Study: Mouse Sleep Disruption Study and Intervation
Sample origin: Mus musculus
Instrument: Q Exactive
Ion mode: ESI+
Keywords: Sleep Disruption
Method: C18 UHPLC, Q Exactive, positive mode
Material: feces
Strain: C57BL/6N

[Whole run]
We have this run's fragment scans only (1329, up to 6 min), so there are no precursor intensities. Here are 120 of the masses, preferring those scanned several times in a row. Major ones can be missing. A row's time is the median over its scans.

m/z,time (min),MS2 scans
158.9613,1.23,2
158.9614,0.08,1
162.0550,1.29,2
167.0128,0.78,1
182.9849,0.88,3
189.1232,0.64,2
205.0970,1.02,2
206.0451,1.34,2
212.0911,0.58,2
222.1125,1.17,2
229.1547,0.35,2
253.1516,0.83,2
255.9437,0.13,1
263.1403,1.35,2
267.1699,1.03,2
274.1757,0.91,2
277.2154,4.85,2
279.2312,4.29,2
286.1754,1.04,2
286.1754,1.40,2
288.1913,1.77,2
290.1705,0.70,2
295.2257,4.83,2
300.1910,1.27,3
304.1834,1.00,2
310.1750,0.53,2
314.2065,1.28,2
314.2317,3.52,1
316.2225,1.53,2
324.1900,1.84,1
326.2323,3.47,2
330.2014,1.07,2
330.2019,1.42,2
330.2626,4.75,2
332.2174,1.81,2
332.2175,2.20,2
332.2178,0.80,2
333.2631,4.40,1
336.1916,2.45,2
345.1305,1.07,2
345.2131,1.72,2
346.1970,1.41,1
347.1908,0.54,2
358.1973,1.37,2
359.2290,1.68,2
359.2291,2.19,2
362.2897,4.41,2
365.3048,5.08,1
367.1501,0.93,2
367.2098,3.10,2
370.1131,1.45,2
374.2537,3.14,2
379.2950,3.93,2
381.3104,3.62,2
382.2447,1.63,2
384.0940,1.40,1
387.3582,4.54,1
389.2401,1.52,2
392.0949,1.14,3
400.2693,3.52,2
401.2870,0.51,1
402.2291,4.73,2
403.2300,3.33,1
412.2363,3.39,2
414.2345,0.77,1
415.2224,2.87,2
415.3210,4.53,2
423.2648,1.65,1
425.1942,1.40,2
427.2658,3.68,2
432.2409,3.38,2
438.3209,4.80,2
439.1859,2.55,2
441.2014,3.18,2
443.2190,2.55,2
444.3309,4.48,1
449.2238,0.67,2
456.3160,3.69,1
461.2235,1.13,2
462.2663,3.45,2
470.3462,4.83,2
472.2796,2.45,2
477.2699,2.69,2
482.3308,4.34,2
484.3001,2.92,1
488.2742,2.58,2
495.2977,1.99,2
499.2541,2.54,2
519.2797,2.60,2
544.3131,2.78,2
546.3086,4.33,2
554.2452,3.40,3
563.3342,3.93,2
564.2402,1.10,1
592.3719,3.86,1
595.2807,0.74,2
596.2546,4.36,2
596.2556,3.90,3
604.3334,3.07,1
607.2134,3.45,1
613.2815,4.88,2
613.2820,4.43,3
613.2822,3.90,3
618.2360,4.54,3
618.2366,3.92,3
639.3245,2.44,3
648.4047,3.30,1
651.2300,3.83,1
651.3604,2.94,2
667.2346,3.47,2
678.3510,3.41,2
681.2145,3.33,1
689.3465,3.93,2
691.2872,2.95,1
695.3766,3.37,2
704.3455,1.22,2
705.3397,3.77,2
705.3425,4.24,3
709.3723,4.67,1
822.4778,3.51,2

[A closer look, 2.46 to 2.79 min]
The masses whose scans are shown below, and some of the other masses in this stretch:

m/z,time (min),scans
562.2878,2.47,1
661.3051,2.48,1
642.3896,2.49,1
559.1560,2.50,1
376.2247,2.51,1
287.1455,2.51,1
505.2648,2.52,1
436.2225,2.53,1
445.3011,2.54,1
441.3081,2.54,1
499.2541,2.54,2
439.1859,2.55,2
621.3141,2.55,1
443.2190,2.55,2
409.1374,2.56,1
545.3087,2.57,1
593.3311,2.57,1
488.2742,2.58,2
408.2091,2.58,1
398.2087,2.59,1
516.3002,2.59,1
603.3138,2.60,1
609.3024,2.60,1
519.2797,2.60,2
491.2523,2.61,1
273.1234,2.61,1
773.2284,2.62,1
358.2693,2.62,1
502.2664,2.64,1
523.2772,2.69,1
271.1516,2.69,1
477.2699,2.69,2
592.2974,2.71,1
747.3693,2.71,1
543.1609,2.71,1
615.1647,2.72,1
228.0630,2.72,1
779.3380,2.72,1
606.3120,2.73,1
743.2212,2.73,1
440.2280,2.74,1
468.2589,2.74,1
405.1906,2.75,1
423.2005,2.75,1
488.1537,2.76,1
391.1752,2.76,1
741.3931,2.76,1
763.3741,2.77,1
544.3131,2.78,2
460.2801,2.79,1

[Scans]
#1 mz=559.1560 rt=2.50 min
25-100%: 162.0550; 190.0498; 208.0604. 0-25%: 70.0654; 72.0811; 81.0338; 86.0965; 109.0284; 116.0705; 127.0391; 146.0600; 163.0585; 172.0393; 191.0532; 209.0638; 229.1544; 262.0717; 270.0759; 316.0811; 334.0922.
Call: Fragments with one fitting formula: 86.0965 C5H12N+, 72.0811 C4H10N+, 70.0654 C4H8N+.

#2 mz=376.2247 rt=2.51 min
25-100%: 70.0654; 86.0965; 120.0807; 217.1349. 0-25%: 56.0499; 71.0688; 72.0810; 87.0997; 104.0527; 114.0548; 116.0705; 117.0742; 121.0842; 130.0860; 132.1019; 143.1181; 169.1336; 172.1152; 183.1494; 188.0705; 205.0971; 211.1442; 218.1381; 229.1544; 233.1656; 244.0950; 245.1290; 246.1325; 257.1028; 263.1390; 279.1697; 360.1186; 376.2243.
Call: Ion C20H30N3O4+, likely [M+H]+ of C20H29N3O4; structure open.
Peak assignments:
- m/z 70.0654 C4H8N+
- m/z 86.0965 C5H12N+
- m/z 114.0548 C5H8NO2+
- m/z 116.0705 C5H10NO2+
- m/z 120.0807 C8H10N+
- m/z 143.1181 C7H15N2O+
- m/z 169.1336 C9H17N2O+
- m/z 188.0705 C11H10NO2+
- m/z 205.0971 C11H13N2O2+
- m/z 217.1349 C13H17N2O+
- m/z 229.1544 C11H21N2O3+
- m/z 245.1290 C14H17N2O2+
- m/z 257.1028 C15H15NO3+•
- m/z 263.1390 C14H19N2O3+
- m/z 279.1697 C15H23N2O3+ (C5H7NO lost)
- m/z 376.2243 precursor

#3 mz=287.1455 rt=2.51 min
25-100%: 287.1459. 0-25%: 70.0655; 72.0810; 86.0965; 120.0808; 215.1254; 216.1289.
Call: Ion C12H24NaO6+, likely [M+Na]+ of C12H24O6; structure open. Likely class: Carboxylic acids and derivatives.
Possible structures for C12H24O6 [M+Na]+ (probability):
- 3-[2-[2-(2-propoxyethoxy)ethoxy]ethoxy]propanoic acid, CCCOCCOCCOCCOCCC(=O)O (0.41)
- CC(O)COC(C)COC(C)COC(C)C(=O)O (in silico) (0.04)
- none of these (0.55)
Peak assignments:
- m/z 215.1254 C9H20NaO4+ (C3H4O2 lost)
- m/z 287.1459 precursor

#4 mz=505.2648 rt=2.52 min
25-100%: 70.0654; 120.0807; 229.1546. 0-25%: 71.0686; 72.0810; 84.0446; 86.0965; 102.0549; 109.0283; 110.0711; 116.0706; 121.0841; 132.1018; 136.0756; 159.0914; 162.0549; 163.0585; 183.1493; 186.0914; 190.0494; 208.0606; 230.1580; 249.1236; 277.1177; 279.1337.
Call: Ion C25H37N4O7+, likely [M+H]+ of C25H36N4O7; structure open.
Peak assignments:
- m/z 70.0654 C4H8N+
- m/z 72.0810 C4H10N+
- m/z 86.0965 C5H12N+
- m/z 102.0549 C4H8NO2+
- m/z 120.0807 C8H10N+
- m/z 162.0549 C9H8NO2+
- m/z 190.0494 C10H8NO3+
- m/z 208.0606 C10H10NO4+
- m/z 229.1546 C11H21N2O3+
- m/z 249.1236 C13H17N2O3+

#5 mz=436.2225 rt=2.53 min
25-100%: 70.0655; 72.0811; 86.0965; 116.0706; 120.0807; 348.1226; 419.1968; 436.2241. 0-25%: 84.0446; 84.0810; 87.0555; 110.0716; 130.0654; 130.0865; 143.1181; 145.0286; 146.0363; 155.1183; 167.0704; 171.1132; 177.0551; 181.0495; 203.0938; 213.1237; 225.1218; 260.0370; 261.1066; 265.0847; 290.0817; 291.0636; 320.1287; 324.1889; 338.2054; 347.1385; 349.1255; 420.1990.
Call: Ion C25H30N3O4+, likely [M+H]+ of C25H29N3O4; structure open.
Possible structures for C25H29N3O4 [M+H]+ (probability):
- Cadabicine, O=C1C=Cc2ccc(O)c(c2)Oc2ccc(cc2)C=CC(=O)NCCCNCCCCN1 (0.22)
- O=C1C=Cc2ccc(cc2)Oc2cc(ccc2O)C=CC(=O)NCCCNCCCCN1 (in silico) (0.06)
- none of these (0.72)
Peak assignments:
- m/z 70.0655 C4H8N+
- m/z 72.0811 C4H10N+
- m/z 84.0446 C4H6NO+
- m/z 84.0810 C5H10N+
- m/z 86.0965 C5H12N+
- m/z 87.0555 C3H7N2O+
- m/z 110.0716 C5H8N3+
- m/z 116.0706 C5H10NO2+
- m/z 120.0807 C8H10N+
- m/z 130.0654 C9H8N+
- m/z 130.0865 C6H12NO2+
- m/z 143.1181 C7H15N2O+
- m/z 145.0286 C9H5O2+
- m/z 146.0363 C9H6O2+•
- m/z 155.1183 C8H15N2O+
- m/z 167.0704 C9H11O3+
- m/z 171.1132 C8H15N2O2+
- m/z 177.0551 C10H9O3+
- m/z 181.0495 C9H9O4+
- m/z 203.0938 C12H13NO2+•
- m/z 213.1237 C10H17N2O3+
- m/z 225.1218 C11H17N2O3+
- m/z 265.0847 C17H13O3+
- m/z 290.0817 C18H12NO3+
- m/z 320.1287 C20H18NO3+
- m/z 347.1385 C21H19N2O3+ (C4H11NO lost)
- m/z 348.1226 C21H18NO4+ (C4H12N2 lost)
- m/z 419.1968 C25H27N2O4+ (NH3 lost)
- m/z 436.2241 precursor

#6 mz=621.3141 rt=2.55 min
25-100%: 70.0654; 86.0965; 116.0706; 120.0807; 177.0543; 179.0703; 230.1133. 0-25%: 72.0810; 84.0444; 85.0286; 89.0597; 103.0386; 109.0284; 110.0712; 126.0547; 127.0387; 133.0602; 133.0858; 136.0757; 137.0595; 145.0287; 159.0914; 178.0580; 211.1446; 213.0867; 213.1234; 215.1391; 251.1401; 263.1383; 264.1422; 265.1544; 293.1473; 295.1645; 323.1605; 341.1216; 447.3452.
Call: Fragments with one fitting formula: 159.0914 C10H11N2+, 120.0807 C8H10N+, 116.0706 C5H10NO2+, 103.0386 C4H7O3+, 89.0597 C4H9O2+, 86.0965 C5H12N+, 85.0286 C4H5O2+, 72.0810 C4H10N+, 70.0654 C4H8N+.

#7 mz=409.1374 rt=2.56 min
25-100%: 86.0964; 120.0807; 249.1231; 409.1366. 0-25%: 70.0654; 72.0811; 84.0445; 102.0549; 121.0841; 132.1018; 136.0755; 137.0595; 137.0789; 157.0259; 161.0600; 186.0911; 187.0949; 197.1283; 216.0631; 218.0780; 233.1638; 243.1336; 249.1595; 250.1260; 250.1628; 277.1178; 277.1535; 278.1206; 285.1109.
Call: Fragments with one fitting formula: 120.0807 C8H10N+, 102.0549 C4H8NO2+, 86.0964 C5H12N+.

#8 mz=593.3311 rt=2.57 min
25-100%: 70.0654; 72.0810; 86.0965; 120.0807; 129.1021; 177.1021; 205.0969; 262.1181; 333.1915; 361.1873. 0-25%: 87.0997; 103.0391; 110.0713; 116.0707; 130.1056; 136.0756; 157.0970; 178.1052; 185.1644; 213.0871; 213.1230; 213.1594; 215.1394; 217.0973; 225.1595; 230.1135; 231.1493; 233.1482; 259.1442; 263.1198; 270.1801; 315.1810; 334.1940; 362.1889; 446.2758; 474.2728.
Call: Fragments with one fitting formula: 120.0807 C8H10N+, 116.0707 C5H10NO2+, 103.0391 C4H7O3+, 86.0965 C5H12N+, 72.0810 C4H10N+, 70.0654 C4H8N+.

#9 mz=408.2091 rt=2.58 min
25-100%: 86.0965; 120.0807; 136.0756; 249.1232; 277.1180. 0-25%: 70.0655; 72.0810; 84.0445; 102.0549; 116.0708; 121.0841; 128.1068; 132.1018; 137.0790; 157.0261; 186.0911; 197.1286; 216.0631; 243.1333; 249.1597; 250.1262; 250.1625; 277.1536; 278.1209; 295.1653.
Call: Tentative composition C20H30N3O6+. This scan alone may not settle the call.
Possible structures for C20H29N3O6 [M+H]+ (probability):
- Glu-Leu-Phe, CC(C)CC(NC(=O)C(N)CCC(=O)O)C(=O)NC(Cc1ccccc1)C(=O)O (0.23)
- Glu-Ile-Phe, CCC(C)C(NC(=O)C(N)CCC(=O)O)C(=O)NC(Cc1ccccc1)C(=O)O (0.18)
- none of these (0.59)
Peak assignments:
- m/z 70.0655 C4H8N+
- m/z 72.0810 C4H10N+
- m/z 84.0445 C4H6NO+
- m/z 86.0965 C5H12N+
- m/z 102.0549 C4H8NO2+
- m/z 120.0807 C8H10N+
- m/z 128.1068 C7H14NO+
- m/z 132.1018 C6H14NO2+
- m/z 136.0756 C8H10NO+
- m/z 186.0911 C12H12NO+
- m/z 197.1286 C10H17N2O2+
- m/z 243.1333 C11H19N2O4+
- m/z 249.1232 C13H17N2O3+
- m/z 249.1597 C14H21N2O2+
- m/z 277.1180 C14H17N2O4+
- m/z 277.1536 C15H21N2O3+

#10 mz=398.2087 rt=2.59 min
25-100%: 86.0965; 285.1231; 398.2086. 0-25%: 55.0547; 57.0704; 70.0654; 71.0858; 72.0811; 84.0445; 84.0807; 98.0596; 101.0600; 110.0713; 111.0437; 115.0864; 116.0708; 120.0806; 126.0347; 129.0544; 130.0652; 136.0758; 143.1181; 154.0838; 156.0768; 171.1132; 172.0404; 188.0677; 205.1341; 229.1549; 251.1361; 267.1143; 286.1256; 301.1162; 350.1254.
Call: Appears at about the same time as scan 2, and together they fit one molecule, C20H29N3O4, as [M+H]+ there and [M+Na]+ here. From this scan alone: Fragments with one fitting formula: 120.0806 C8H10N+, 116.0708 C5H10NO2+, 86.0965 C5H12N+, 72.0811 C4H10N+, 71.0858 C5H11+, 70.0654 C4H8N+.

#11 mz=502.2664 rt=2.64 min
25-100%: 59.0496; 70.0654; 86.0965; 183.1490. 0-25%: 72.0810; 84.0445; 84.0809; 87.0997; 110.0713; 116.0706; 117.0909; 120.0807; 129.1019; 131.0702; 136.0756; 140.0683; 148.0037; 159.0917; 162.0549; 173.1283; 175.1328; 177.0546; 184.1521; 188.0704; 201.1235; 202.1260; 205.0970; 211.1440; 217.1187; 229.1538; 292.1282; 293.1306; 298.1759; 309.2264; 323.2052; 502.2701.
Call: Fragments with one fitting formula: 120.0807 C8H10N+, 116.0706 C5H10NO2+, 86.0965 C5H12N+, 72.0810 C4H10N+, 70.0654 C4H8N+, 59.0496 C3H7O+.

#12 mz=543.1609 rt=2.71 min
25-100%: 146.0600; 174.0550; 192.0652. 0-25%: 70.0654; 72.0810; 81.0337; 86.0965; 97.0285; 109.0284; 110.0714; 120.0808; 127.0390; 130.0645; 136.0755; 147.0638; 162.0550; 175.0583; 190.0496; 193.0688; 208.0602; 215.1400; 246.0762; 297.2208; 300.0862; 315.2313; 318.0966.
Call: Fragments with one fitting formula: 86.0965 C5H12N+, 70.0654 C4H8N+.

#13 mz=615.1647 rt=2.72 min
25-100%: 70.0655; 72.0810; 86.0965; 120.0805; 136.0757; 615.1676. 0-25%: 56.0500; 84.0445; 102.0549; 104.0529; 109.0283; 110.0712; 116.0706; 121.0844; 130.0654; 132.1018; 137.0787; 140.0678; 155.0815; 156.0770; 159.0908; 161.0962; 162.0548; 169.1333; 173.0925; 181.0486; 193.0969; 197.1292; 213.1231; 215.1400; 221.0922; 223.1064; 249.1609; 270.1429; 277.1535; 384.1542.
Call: Fragments with one fitting formula: 120.0805 C8H10N+, 116.0706 C5H10NO2+, 86.0965 C5H12N+, 72.0810 C4H10N+, 70.0655 C4H8N+.

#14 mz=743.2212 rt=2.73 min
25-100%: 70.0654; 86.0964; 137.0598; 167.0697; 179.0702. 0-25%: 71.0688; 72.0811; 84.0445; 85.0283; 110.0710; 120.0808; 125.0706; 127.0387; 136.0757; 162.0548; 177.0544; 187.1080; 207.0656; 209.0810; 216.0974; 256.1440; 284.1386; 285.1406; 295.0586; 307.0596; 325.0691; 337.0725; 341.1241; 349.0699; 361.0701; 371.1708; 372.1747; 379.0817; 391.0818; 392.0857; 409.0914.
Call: Fragments with one fitting formula: 120.0808 C8H10N+, 86.0964 C5H12N+, 84.0445 C4H6NO+, 72.0811 C4H10N+, 70.0654 C4H8N+.

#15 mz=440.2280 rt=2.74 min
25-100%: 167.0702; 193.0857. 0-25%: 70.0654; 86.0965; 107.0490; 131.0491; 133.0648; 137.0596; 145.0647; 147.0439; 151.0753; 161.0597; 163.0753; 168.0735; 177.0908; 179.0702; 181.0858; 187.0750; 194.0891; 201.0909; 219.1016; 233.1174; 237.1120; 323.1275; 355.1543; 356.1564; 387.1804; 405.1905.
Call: [M+NH4]+ of C22H30O8; best candidate, uncertain: 5,5'-Dimethoxysecoisolariciresinol, COc1cc(CC(CO)C(CO)Cc2cc(OC)c(O)c(OC)c2)cc(OC)c1O. Likely class: Dibenzylbutane lignans.
Possible structures for C22H30O8 [M+NH4]+ (probability):
- 5,5'-Dimethoxysecoisolariciresinol, COc1cc(CC(CO)C(CO)Cc2cc(OC)c(O)c(OC)c2)cc(OC)c1O (0.54)
- none of these (0.46)
Peak assignments:
- m/z 107.0490 C7H7O+
- m/z 131.0491 C9H7O+
- m/z 151.0753 C9H11O2+
- m/z 161.0597 C10H9O2+
- m/z 163.0753 C10H11O2+
- m/z 167.0702 C9H11O3+
- m/z 179.0702 C10H11O3+
- m/z 181.0858 C10H13O3+
- m/z 193.0857 C11H13O3+
- m/z 233.1174 C14H17O3+
- m/z 355.1543 C21H23O5+
- m/z 387.1804 C22H27O6+ (2 H2O + NH3 lost)
- m/z 405.1905 C22H29O7+ (H2O + NH3 lost)

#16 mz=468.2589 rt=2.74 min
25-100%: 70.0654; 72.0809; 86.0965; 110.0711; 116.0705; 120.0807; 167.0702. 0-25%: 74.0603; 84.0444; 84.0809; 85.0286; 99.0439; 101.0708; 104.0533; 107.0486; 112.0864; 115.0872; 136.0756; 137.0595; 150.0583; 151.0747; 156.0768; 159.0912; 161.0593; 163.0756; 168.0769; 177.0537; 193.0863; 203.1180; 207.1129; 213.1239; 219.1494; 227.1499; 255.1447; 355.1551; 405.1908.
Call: Fragments with one fitting formula: 159.0912 C10H11N2+, 120.0807 C8H10N+, 116.0705 C5H10NO2+, 86.0965 C5H12N+, 84.0809 C5H10N+, 84.0444 C4H6NO+, 74.0603 C3H8NO+, 72.0809 C4H10N+, 70.0654 C4H8N+.

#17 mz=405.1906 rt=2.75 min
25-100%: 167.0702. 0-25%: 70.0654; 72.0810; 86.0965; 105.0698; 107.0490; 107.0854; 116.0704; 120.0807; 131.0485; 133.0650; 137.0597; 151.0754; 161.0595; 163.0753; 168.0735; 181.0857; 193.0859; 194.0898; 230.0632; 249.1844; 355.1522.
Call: Appears at about the same time as scan 15, and the two masses fit one molecule, C22H30O8, as [M+NH4]+ there and [M+H-H2O]+ here. From this scan alone: Fragments with one fitting formula: 120.0807 C8H10N+, 86.0965 C5H12N+, 70.0654 C4H8N+.

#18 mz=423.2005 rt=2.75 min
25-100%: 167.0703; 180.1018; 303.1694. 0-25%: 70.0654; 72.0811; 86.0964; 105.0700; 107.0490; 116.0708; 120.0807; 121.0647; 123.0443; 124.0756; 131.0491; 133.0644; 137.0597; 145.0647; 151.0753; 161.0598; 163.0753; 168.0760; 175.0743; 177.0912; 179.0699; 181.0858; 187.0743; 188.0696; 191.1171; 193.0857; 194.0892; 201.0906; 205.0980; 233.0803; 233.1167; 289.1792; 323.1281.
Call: Elutes with scan 15, and together they fit one molecule, C22H30O8, as [M+NH4]+ there and [M+H]+ here. That would make the ion C22H31O8+.

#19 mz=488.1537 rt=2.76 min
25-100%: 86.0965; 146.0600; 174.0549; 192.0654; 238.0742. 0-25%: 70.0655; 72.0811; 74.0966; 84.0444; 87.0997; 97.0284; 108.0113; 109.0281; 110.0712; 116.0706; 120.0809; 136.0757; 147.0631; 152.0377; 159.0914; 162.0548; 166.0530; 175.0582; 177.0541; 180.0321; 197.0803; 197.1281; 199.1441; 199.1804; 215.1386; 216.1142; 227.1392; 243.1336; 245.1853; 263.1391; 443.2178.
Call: Fragments with one fitting formula: 159.0914 C10H11N2+, 120.0809 C8H10N+, 116.0706 C5H10NO2+, 86.0965 C5H12N+, 84.0444 C4H6NO+, 72.0811 C4H10N+, 70.0655 C4H8N+.

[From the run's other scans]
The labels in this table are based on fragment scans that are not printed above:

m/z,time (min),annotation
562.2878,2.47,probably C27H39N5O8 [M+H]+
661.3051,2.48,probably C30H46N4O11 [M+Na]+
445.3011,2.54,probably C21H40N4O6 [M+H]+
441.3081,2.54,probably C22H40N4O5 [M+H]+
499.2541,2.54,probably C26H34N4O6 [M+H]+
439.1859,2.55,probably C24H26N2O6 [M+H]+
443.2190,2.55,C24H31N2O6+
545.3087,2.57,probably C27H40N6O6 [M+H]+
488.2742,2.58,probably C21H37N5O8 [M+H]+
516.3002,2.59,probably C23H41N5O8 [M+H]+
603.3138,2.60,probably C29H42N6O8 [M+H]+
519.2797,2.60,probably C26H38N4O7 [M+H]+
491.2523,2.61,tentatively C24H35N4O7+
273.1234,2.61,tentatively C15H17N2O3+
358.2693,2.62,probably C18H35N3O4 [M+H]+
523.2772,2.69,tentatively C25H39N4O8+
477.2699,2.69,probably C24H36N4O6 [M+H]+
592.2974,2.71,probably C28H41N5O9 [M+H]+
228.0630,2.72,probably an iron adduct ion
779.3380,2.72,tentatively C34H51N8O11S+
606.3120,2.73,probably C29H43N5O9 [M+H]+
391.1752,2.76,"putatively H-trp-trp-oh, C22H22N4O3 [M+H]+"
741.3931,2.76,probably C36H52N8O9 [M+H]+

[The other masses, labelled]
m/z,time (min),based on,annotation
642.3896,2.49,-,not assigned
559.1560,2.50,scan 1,not assigned
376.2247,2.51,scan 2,probably C20H29N3O4 [M+H]+
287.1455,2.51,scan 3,probably C12H24O6 [M+Na]+
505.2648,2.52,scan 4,probably C25H36N4O7 [M+H]+
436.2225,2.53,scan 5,probably C25H29N3O4 [M+H]+
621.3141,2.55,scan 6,not assigned
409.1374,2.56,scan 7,not assigned
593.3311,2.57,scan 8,not assigned
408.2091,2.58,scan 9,tentatively C20H30N3O6+
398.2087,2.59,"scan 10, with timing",probably [M+Na]+ of the molecule that gives 376.2247 (C20H29N3O4)
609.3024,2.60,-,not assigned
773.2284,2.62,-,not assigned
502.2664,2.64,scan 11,not assigned
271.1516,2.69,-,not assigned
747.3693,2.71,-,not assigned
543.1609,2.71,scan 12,not assigned
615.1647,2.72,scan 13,not assigned
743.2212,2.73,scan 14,not assigned
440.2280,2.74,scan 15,"tentatively 5,5'-Dimethoxysecoisolariciresinol, C22H30O8 [M+NH4]+"
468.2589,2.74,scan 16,not assigned
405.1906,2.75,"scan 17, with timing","probably [M+H-H2O]+ of the molecule that gives 440.2280 (tentatively 5,5'-Dimethoxysecoisolariciresinol)"
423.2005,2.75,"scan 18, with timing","probably [M+H]+ of the molecule that gives 440.2280 (tentatively 5,5'-Dimethoxysecoisolariciresinol)"
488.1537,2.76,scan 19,not assigned
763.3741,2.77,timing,probably [M+Na]+ of the molecule that gives 741.3931 (C36H52N8O9)
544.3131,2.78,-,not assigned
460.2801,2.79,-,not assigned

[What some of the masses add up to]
- At 2.51 min, 2 masses probably come from one molecule, C20H29N3O4: 376.2247 [M+H]+ and 398.2087 [M+Na]+.
- At 2.74 min, 3 masses probably come from one molecule, tentatively 5,5'-Dimethoxysecoisolariciresinol (C22H30O8): 440.2280 [M+NH4]+, 423.2005 [M+H]+ and 405.1906 [M+H-H2O]+.
- At 2.76 min, 2 masses probably come from one molecule, C36H52N8O9: 741.3931 [M+H]+ and 763.3741 [M+Na]+.